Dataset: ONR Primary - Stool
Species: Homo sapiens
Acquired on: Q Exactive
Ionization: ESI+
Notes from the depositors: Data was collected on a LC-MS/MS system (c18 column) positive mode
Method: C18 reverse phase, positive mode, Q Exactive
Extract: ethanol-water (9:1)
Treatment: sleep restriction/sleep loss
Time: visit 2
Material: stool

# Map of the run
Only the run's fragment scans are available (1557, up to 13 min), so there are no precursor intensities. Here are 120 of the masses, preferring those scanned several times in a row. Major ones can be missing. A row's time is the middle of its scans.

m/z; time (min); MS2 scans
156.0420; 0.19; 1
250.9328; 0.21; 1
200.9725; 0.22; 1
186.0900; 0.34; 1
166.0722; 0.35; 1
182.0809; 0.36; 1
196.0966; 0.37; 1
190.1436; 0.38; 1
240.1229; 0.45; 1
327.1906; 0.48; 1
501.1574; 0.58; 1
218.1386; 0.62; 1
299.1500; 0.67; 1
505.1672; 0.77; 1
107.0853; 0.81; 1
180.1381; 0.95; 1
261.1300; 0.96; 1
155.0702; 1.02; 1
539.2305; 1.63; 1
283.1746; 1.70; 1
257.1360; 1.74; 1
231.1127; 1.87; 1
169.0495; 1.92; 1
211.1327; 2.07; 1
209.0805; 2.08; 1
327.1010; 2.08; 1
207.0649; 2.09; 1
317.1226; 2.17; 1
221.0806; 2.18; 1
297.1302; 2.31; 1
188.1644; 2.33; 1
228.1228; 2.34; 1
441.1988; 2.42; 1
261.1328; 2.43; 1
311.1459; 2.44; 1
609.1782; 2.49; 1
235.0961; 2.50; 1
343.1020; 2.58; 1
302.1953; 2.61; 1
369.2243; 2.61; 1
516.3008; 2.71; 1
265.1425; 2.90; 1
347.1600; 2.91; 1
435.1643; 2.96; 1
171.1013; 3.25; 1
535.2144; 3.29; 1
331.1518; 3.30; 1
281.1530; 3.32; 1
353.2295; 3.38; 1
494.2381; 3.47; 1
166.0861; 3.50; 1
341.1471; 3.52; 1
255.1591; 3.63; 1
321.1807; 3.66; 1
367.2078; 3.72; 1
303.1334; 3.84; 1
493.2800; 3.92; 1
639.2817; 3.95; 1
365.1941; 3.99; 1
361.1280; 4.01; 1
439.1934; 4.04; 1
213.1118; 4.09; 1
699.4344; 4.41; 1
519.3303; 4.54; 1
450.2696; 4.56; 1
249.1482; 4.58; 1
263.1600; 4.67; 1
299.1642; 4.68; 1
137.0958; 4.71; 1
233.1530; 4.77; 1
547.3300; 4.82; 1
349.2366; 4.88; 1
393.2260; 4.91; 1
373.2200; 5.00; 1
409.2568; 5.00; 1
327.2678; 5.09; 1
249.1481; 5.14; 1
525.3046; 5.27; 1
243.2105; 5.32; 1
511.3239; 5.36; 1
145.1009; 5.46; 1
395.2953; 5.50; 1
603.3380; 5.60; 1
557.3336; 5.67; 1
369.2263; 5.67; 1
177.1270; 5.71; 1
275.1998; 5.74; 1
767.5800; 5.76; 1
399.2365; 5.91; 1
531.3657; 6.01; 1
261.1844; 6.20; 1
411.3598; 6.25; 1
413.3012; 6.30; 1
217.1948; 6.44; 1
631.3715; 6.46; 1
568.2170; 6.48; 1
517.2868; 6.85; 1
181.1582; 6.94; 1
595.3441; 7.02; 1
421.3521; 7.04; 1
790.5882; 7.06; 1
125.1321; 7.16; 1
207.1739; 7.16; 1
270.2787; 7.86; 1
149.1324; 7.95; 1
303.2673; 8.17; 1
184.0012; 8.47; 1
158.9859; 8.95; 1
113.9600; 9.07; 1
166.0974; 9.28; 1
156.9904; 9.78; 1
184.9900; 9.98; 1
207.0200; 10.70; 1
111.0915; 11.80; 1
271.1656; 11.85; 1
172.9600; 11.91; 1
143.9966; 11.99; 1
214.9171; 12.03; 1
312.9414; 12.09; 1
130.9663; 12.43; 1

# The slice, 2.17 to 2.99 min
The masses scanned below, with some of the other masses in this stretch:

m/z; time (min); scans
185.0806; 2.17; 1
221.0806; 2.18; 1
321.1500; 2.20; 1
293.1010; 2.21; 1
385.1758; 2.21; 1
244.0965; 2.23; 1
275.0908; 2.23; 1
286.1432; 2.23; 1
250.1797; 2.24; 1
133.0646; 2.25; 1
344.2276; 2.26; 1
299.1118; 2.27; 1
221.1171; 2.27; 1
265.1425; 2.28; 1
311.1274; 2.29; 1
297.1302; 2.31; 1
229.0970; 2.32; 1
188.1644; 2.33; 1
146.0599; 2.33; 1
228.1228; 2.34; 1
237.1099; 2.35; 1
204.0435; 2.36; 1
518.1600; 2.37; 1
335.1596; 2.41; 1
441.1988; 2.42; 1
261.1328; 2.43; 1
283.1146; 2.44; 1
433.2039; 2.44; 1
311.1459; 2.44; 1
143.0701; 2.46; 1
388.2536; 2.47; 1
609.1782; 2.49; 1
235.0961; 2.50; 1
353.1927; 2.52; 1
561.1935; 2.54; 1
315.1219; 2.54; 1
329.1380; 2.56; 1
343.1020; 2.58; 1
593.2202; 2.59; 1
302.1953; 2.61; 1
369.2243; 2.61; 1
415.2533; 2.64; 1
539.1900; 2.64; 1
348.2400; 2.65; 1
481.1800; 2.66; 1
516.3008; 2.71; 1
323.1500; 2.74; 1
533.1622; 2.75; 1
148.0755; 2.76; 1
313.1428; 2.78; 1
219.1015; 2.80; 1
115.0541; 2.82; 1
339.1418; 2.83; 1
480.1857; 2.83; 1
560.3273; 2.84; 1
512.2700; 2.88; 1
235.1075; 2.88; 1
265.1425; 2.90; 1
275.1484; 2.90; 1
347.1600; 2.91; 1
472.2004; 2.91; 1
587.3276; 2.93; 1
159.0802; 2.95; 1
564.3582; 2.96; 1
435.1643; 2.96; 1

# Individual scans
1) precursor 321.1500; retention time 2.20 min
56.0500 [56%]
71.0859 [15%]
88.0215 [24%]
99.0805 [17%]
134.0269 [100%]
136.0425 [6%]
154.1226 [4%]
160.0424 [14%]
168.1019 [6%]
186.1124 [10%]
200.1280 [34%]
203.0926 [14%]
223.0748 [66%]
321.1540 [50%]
Fragments with one fitting formula: 99.0805 C6H11O+, 71.0859 C5H11+, 56.0500 C3H6N+.

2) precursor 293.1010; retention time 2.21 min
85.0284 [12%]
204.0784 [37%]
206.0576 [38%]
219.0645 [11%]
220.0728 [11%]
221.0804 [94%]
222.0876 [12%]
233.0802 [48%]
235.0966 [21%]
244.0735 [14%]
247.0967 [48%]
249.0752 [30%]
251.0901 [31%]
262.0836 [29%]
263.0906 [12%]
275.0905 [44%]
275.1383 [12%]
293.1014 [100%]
Tentative composition C15H17O6+. Another ion of the same compound would help confirm this. (p = 0.83).
Fragment ions: 85.0284 C4H5O2+; 204.0784 C12H12O3+•; 206.0576 C11H10O4+•; 219.0645 C12H11O4+; 220.0728 C12H12O4+•; 221.0804 C12H13O4+; 222.0876 C12H14O4+•; 233.0802 C13H13O4+; 235.0966 C13H15O4+; 244.0735 C14H12O4+•; 247.0967 C14H15O4+; 249.0752 C13H13O5+; 262.0836 C14H14O5+•; 263.0906 C14H15O5+; 275.0905 C15H15O5+; 293.1014 precursor

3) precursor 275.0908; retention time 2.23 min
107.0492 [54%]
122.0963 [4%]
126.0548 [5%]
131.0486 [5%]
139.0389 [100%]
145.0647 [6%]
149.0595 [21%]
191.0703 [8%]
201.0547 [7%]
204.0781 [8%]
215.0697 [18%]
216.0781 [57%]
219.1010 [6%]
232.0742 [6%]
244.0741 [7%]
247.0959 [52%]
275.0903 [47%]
The ion is C15H15O5+. (p = 1.00).
Fragment ions: 107.0492 C7H7O+; 131.0486 C9H7O+; 139.0389 C7H7O3+; 145.0647 C10H9O+; 149.0595 C9H9O2+; 191.0703 C11H11O3+; 201.0547 C12H9O3+; 215.0697 C13H11O3+; 216.0781 C13H12O3+•; 219.1010 C13H15O3+; 247.0959 C14H15O4+; 275.0903 precursor

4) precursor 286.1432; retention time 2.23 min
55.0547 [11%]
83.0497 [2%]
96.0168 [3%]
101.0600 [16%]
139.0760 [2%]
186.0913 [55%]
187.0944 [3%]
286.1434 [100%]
The ion is C17H20NO3+. (p = 1.00).
Fragment ions: 55.0547 C4H7+; 83.0497 C5H7O+; 101.0600 C5H9O2+; 139.0760 C8H11O2+; 186.0913 C12H12NO+; 286.1434 precursor

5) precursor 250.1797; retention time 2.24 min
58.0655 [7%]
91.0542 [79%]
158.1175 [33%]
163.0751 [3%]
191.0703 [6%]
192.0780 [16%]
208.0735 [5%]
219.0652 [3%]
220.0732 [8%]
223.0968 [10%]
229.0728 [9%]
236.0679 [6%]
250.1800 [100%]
The ion is C15H24NO2+. A better scan would help confirm this. (p = 0.97).
Fragment ions: 58.0655 C3H8N+; 91.0542 C7H7+; 158.1175 C8H16NO2+; 163.0751 C10H11O2+; 250.1800 precursor

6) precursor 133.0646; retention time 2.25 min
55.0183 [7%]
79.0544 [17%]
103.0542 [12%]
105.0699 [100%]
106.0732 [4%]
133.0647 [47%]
The ion is C9H9O+. (p = 1.00).
Fragment ions: 55.0183 C3H3O+; 79.0544 C6H7+; 103.0542 C8H7+; 105.0699 C8H9+; 133.0647 precursor

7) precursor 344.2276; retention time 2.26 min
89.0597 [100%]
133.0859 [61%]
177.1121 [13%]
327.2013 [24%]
heptaethylene glycol, OCCOCCOCCOCCOCCOCCOCCO; C14H30O8, [M+NH4]+. No standard was run. (p = 0.96).
Chance of each structure for C14H30O8 [M+NH4]+: heptaethylene glycol, OCCOCCOCCOCCOCCOCCOCCO, p=0.96; something else, p=0.04
Fragment ions: 89.0597 C4H9O2+ (piece *CCOCCO); 133.0859 C6H13O3+ (piece *CCOCCOCCO); 177.1121 C8H17O4+ (piece *CCOCCOCCOCCO); 327.2013 C14H31O8+

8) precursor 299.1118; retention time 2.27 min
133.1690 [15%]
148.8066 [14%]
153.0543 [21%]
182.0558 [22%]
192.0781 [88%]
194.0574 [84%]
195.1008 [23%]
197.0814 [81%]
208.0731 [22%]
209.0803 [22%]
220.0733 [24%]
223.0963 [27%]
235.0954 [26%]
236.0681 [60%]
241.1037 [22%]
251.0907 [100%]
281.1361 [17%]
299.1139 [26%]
The ion is C14H19O7+. (p = 0.99).
Fragment ions: 153.0543 C8H9O3+; 192.0781 C11H12O3+•; 194.0574 C10H10O4+•; 195.1008 C11H15O3+; 197.0814 C10H13O4+; 208.0731 C11H12O4+•; 209.0803 C11H13O4+; 220.0733 C12H12O4+•; 223.0963 C12H15O4+; 235.0954 C13H15O4+; 236.0681 C12H12O5+•; 251.0907 C13H15O5+; 299.1139 precursor

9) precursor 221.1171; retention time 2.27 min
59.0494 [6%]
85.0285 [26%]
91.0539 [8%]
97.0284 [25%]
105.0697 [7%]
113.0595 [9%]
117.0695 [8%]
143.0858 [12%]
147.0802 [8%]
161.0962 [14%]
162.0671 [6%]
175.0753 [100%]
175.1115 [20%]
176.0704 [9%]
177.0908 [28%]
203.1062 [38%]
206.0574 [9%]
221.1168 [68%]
The ion is C13H17O3+. (p = 1.00).
Fragment ions: 59.0494 C3H7O+; 85.0285 C4H5O2+; 91.0539 C7H7+; 97.0284 C5H5O2+; 105.0697 C8H9+; 113.0595 C6H9O2+; 117.0695 C9H9+; 143.0858 C11H11+; 147.0802 C10H11O+; 161.0962 C11H13O+; 175.0753 C11H11O2+; 175.1115 C12H15O+; 177.0908 C11H13O2+; 203.1062 C13H15O2+; 221.1168 precursor

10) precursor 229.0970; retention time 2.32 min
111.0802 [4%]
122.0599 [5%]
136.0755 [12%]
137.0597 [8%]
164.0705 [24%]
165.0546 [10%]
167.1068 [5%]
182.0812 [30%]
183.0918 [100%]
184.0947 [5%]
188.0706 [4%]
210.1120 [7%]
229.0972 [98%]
Likely formula C13H12N2O2 ([M+H]+, ion C13H13N2O2+). (p = 0.85).
Fragment ions: 122.0599 C7H8NO+; 136.0755 C8H10NO+; 137.0597 C8H9O2+; 164.0705 C9H10NO2+; 183.0918 C12H11N2+; 188.0706 C11H10NO2+; 229.0972 precursor

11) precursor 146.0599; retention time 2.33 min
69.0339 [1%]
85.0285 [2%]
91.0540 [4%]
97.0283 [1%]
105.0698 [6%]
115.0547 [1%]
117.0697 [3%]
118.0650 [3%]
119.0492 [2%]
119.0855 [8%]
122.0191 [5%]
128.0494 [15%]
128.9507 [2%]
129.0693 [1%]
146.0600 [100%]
The ion is C9H8NO+.

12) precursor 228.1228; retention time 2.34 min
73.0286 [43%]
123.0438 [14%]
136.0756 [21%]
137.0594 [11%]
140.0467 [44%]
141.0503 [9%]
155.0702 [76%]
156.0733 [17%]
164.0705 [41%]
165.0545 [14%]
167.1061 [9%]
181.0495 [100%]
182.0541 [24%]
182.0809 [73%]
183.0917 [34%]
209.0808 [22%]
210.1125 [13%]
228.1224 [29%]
Tentative composition C11H18NO4+. (p = 0.75).
Fragment ions: 73.0286 C3H5O2+; 123.0438 C7H7O2+; 136.0756 C8H10NO+; 137.0594 C8H9O2+; 140.0467 C7H8O3+•; 155.0702 C8H11O3+; 164.0705 C9H10NO2+; 165.0545 C9H9O3+; 167.1061 C10H15O2+; 182.0809 C9H12NO3+; 210.1125 C11H16NO3+; 228.1224 precursor

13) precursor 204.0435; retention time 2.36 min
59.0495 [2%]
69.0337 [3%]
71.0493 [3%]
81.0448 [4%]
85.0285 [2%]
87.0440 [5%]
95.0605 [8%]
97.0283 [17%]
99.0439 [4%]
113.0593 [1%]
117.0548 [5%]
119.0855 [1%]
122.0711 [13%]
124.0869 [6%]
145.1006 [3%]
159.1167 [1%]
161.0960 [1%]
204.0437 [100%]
The ion is C6H10N3O3S+. (p = 0.94).
Fragment ions: 59.0495 C3H7O+; 69.0337 C4H5O+; 71.0493 C4H7O+; 81.0448 C4H5N2+; 85.0285 C4H5O2+; 87.0440 C4H7O2+; 95.0605 C5H7N2+; 97.0283 C5H5O2+; 99.0439 C5H7O2+; 117.0548 C5H9O3+; 122.0711 C6H8N3+; 124.0869 C6H10N3+; 204.0437 precursor

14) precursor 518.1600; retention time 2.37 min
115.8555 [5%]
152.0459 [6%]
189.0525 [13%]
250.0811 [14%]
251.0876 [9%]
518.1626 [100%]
Likely formula C23H29NO11 ([M+Na]+, ion C23H29NNaO11+). Another ion of the same compound would help confirm this. (p = 0.83).
Fragment ions: 152.0459 C8H8O3+•; 189.0525 C9H10NaO3+; 250.0811 C11H15NaO5+•; 518.1626 precursor

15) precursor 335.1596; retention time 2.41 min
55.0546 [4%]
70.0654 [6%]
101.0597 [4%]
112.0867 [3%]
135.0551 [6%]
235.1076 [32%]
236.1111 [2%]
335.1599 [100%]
Ranked ion formulas (unconfirmed): C17H23N2O5+, score 0.76. The first would be C17H22N2O5 as [M+H]+. Under C17H23N2O5+: assigned product ions: 235.1076 C12H15N2O3+, 135.0551 C7H7N2O+, 101.0597 C5H9O2+, 70.0654 C4H8N+, 55.0546 C4H7+.

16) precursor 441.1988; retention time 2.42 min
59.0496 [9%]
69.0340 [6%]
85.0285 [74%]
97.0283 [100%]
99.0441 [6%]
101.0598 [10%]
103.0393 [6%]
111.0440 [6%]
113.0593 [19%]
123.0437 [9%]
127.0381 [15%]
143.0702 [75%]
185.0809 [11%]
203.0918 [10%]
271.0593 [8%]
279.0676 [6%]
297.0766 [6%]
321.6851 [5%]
Fragments with one fitting formula: 143.0702 C7H11O3+, 123.0437 C7H7O2+, 113.0593 C6H9O2+, 111.0440 C6H7O2+, 103.0393 C4H7O3+, 101.0598 C5H9O2+, 99.0441 C5H7O2+, 97.0283 C5H5O2+, 85.0285 C4H5O2+, 69.0340 C4H5O+, 59.0496 C3H7O+.

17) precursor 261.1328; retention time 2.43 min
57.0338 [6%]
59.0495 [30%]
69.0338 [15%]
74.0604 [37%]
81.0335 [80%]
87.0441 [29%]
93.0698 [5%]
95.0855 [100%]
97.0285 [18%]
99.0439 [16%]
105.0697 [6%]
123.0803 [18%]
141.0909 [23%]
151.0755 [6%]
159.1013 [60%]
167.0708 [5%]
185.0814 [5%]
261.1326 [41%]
Tentative composition C12H21O6+. (p = 0.51).
Fragment ions: 57.0338 C3H5O+; 59.0495 C3H7O+; 69.0338 C4H5O+; 81.0335 C5H5O+; 87.0441 C4H7O2+; 93.0698 C7H9+; 95.0855 C7H11+; 97.0285 C5H5O2+; 99.0439 C5H7O2+; 105.0697 C8H9+; 123.0803 C8H11O+; 141.0909 C8H13O2+; 151.0755 C9H11O2+; 159.1013 C8H15O3+; 167.0708 C9H11O3+; 185.0814 C9H13O4+; 261.1326 precursor

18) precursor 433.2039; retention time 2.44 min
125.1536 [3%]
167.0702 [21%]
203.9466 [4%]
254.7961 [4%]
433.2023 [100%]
Likely formula C18H34O10 ([M+Na]+, ion C18H34NaO10+). Another ion of the same compound would help confirm this. (p = 0.82).
Fragment ions: 167.0702 C9H11O3+; 433.2023 precursor

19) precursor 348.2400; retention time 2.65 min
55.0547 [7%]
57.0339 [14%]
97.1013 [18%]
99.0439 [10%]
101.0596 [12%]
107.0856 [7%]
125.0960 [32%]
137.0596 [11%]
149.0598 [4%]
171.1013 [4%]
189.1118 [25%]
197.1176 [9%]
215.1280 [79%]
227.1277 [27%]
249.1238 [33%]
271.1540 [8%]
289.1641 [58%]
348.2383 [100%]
Fragments with one fitting formula: 125.0960 C8H13O+, 107.0856 C8H11+, 101.0596 C5H9O2+, 99.0439 C5H7O2+, 97.1013 C7H13+, 57.0339 C3H5O+, 55.0547 C4H7+.

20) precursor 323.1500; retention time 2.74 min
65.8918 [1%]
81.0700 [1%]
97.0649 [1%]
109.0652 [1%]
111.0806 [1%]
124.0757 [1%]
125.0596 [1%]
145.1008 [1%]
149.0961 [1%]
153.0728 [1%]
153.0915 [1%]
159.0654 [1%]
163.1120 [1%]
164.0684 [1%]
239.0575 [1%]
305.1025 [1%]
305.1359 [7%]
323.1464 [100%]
Fragments with one fitting formula: 163.1120 C11H15O+, 159.0654 C7H11O4+, 153.0915 C9H13O2+, 149.0961 C10H13O+, 145.1008 C11H13+, 125.0596 C7H9O2+, 124.0757 C7H10NO+, 111.0806 C7H11O+, 109.0652 C7H9O+, 97.0649 C6H9O+, 81.0700 C6H9+.

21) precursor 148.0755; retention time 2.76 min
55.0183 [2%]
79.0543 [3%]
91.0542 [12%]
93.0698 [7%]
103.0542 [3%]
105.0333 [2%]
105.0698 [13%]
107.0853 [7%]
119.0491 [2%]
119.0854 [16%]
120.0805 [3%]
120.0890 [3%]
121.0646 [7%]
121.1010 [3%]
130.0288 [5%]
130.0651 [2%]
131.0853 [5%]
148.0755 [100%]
The ion is C9H10NO+. (p = 0.99).
Fragment ions: 55.0183 C3H3O+; 79.0543 C6H7+; 91.0542 C7H7+; 93.0698 C7H9+; 103.0542 C8H7+; 105.0333 C7H5O+; 105.0698 C8H9+; 119.0491 C8H7O+; 120.0805 C8H10N+; 121.0646 C8H9O+; 130.0651 C9H8N+; 148.0755 precursor

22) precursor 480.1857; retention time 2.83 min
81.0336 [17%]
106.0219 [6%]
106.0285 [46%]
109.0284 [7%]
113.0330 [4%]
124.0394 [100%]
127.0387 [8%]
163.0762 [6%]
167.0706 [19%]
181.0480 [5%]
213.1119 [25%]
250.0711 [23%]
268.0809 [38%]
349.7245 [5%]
Likely formula C23H29NO10 ([M+H]+, ion C23H30NO10+). (p = 0.85).
Fragment ions: 81.0336 C5H5O+; 106.0285 C6H4NO+; 109.0284 C6H5O2+; 124.0394 C6H6NO2+; 127.0387 C6H7O3+; 163.0762 C10H11O2+; 167.0706 C9H11O3+; 213.1119 C11H17O4+; 250.0711 C12H12NO5+; 268.0809 C12H14NO6+

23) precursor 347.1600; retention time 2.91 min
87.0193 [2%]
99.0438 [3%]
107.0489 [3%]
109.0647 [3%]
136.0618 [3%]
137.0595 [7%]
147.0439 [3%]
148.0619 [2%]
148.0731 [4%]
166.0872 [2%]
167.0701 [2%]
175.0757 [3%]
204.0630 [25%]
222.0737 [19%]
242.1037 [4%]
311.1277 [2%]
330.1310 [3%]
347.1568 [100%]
Fragments with one fitting formula: 148.0619 C6H6N5+, 136.0618 C5H6N5+, 109.0647 C7H9O+, 107.0489 C7H7O+, 99.0438 C5H7O2+.

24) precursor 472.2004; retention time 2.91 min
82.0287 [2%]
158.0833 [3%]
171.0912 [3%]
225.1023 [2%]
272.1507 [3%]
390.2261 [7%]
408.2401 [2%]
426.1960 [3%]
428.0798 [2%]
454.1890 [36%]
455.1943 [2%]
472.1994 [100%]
Fragments with one fitting formula: 171.0912 C11H11N2+, 82.0287 C4H4NO+. Ranked ion formulas (unconfirmed): C23H30N5O4S+, score 0.38.

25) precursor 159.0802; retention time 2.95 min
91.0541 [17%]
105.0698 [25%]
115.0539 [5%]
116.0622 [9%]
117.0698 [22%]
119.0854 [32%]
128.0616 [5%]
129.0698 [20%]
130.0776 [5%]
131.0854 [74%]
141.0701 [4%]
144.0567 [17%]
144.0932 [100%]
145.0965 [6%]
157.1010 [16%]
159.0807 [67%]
The ion is C11H11O+. (p = 0.99).
Fragment ions: 91.0541 C7H7+; 105.0698 C8H9+; 115.0539 C9H7+; 117.0698 C9H9+; 129.0698 C10H9+; 131.0854 C10H11+; 141.0701 C11H9+; 144.0567 C10H8O+•; 159.0807 precursor

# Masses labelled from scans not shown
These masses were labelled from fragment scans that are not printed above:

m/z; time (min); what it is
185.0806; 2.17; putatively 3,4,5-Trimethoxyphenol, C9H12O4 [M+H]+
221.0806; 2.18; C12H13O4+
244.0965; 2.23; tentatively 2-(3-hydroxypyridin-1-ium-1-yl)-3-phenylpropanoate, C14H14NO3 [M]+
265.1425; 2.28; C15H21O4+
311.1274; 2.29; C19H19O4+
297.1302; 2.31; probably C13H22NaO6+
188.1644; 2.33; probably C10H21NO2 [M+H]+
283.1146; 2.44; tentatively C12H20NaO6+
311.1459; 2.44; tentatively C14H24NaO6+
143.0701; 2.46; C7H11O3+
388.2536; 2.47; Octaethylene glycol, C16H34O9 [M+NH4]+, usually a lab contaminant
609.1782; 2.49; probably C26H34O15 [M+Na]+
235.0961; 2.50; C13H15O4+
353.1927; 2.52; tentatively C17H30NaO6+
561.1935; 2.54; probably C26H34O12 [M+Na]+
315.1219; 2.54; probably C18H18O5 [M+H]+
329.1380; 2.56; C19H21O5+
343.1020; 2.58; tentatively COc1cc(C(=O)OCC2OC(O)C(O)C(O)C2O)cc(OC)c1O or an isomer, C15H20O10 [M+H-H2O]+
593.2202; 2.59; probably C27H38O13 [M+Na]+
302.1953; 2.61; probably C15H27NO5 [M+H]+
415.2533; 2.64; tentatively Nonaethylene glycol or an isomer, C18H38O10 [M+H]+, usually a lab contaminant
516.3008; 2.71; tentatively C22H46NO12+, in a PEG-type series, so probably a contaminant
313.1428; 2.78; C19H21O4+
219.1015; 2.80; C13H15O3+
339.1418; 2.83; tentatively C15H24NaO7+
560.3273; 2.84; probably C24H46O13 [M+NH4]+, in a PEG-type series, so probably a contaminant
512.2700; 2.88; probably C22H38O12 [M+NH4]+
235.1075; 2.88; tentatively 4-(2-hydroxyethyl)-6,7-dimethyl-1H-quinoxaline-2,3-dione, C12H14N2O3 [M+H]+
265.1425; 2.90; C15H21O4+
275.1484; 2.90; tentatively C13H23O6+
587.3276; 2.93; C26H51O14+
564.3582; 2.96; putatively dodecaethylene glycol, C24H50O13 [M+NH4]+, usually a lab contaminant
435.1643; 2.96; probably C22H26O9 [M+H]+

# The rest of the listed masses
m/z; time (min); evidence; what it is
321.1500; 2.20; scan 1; not assigned
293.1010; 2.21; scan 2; tentatively C15H17O6+
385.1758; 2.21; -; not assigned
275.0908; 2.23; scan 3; C15H15O5+
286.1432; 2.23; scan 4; C17H20NO3+
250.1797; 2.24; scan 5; probably C15H24NO2+
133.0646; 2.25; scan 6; C9H9O+
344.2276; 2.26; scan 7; heptaethylene glycol, C14H30O8 [M+NH4]+, usually a lab contaminant
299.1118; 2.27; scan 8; C14H19O7+
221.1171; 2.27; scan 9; C13H17O3+
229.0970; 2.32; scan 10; probably C13H12N2O2 [M+H]+
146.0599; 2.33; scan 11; probably C9H8NO+
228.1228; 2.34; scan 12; tentatively C11H18NO4+
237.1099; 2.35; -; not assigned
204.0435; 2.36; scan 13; C6H10N3O3S+
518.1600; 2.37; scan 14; probably C23H29NO11 [M+Na]+
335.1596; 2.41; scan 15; not assigned
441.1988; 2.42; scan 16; not assigned
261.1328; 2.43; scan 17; tentatively C12H21O6+
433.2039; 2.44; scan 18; probably C18H34O10 [M+Na]+
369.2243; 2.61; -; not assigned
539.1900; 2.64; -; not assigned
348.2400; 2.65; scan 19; not assigned
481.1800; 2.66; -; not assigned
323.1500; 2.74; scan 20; not assigned
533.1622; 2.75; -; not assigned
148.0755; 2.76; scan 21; C9H10NO+
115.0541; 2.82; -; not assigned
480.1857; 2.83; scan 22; probably C23H29NO10 [M+H]+
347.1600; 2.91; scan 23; not assigned
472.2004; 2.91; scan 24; not assigned
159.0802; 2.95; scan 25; C11H11O+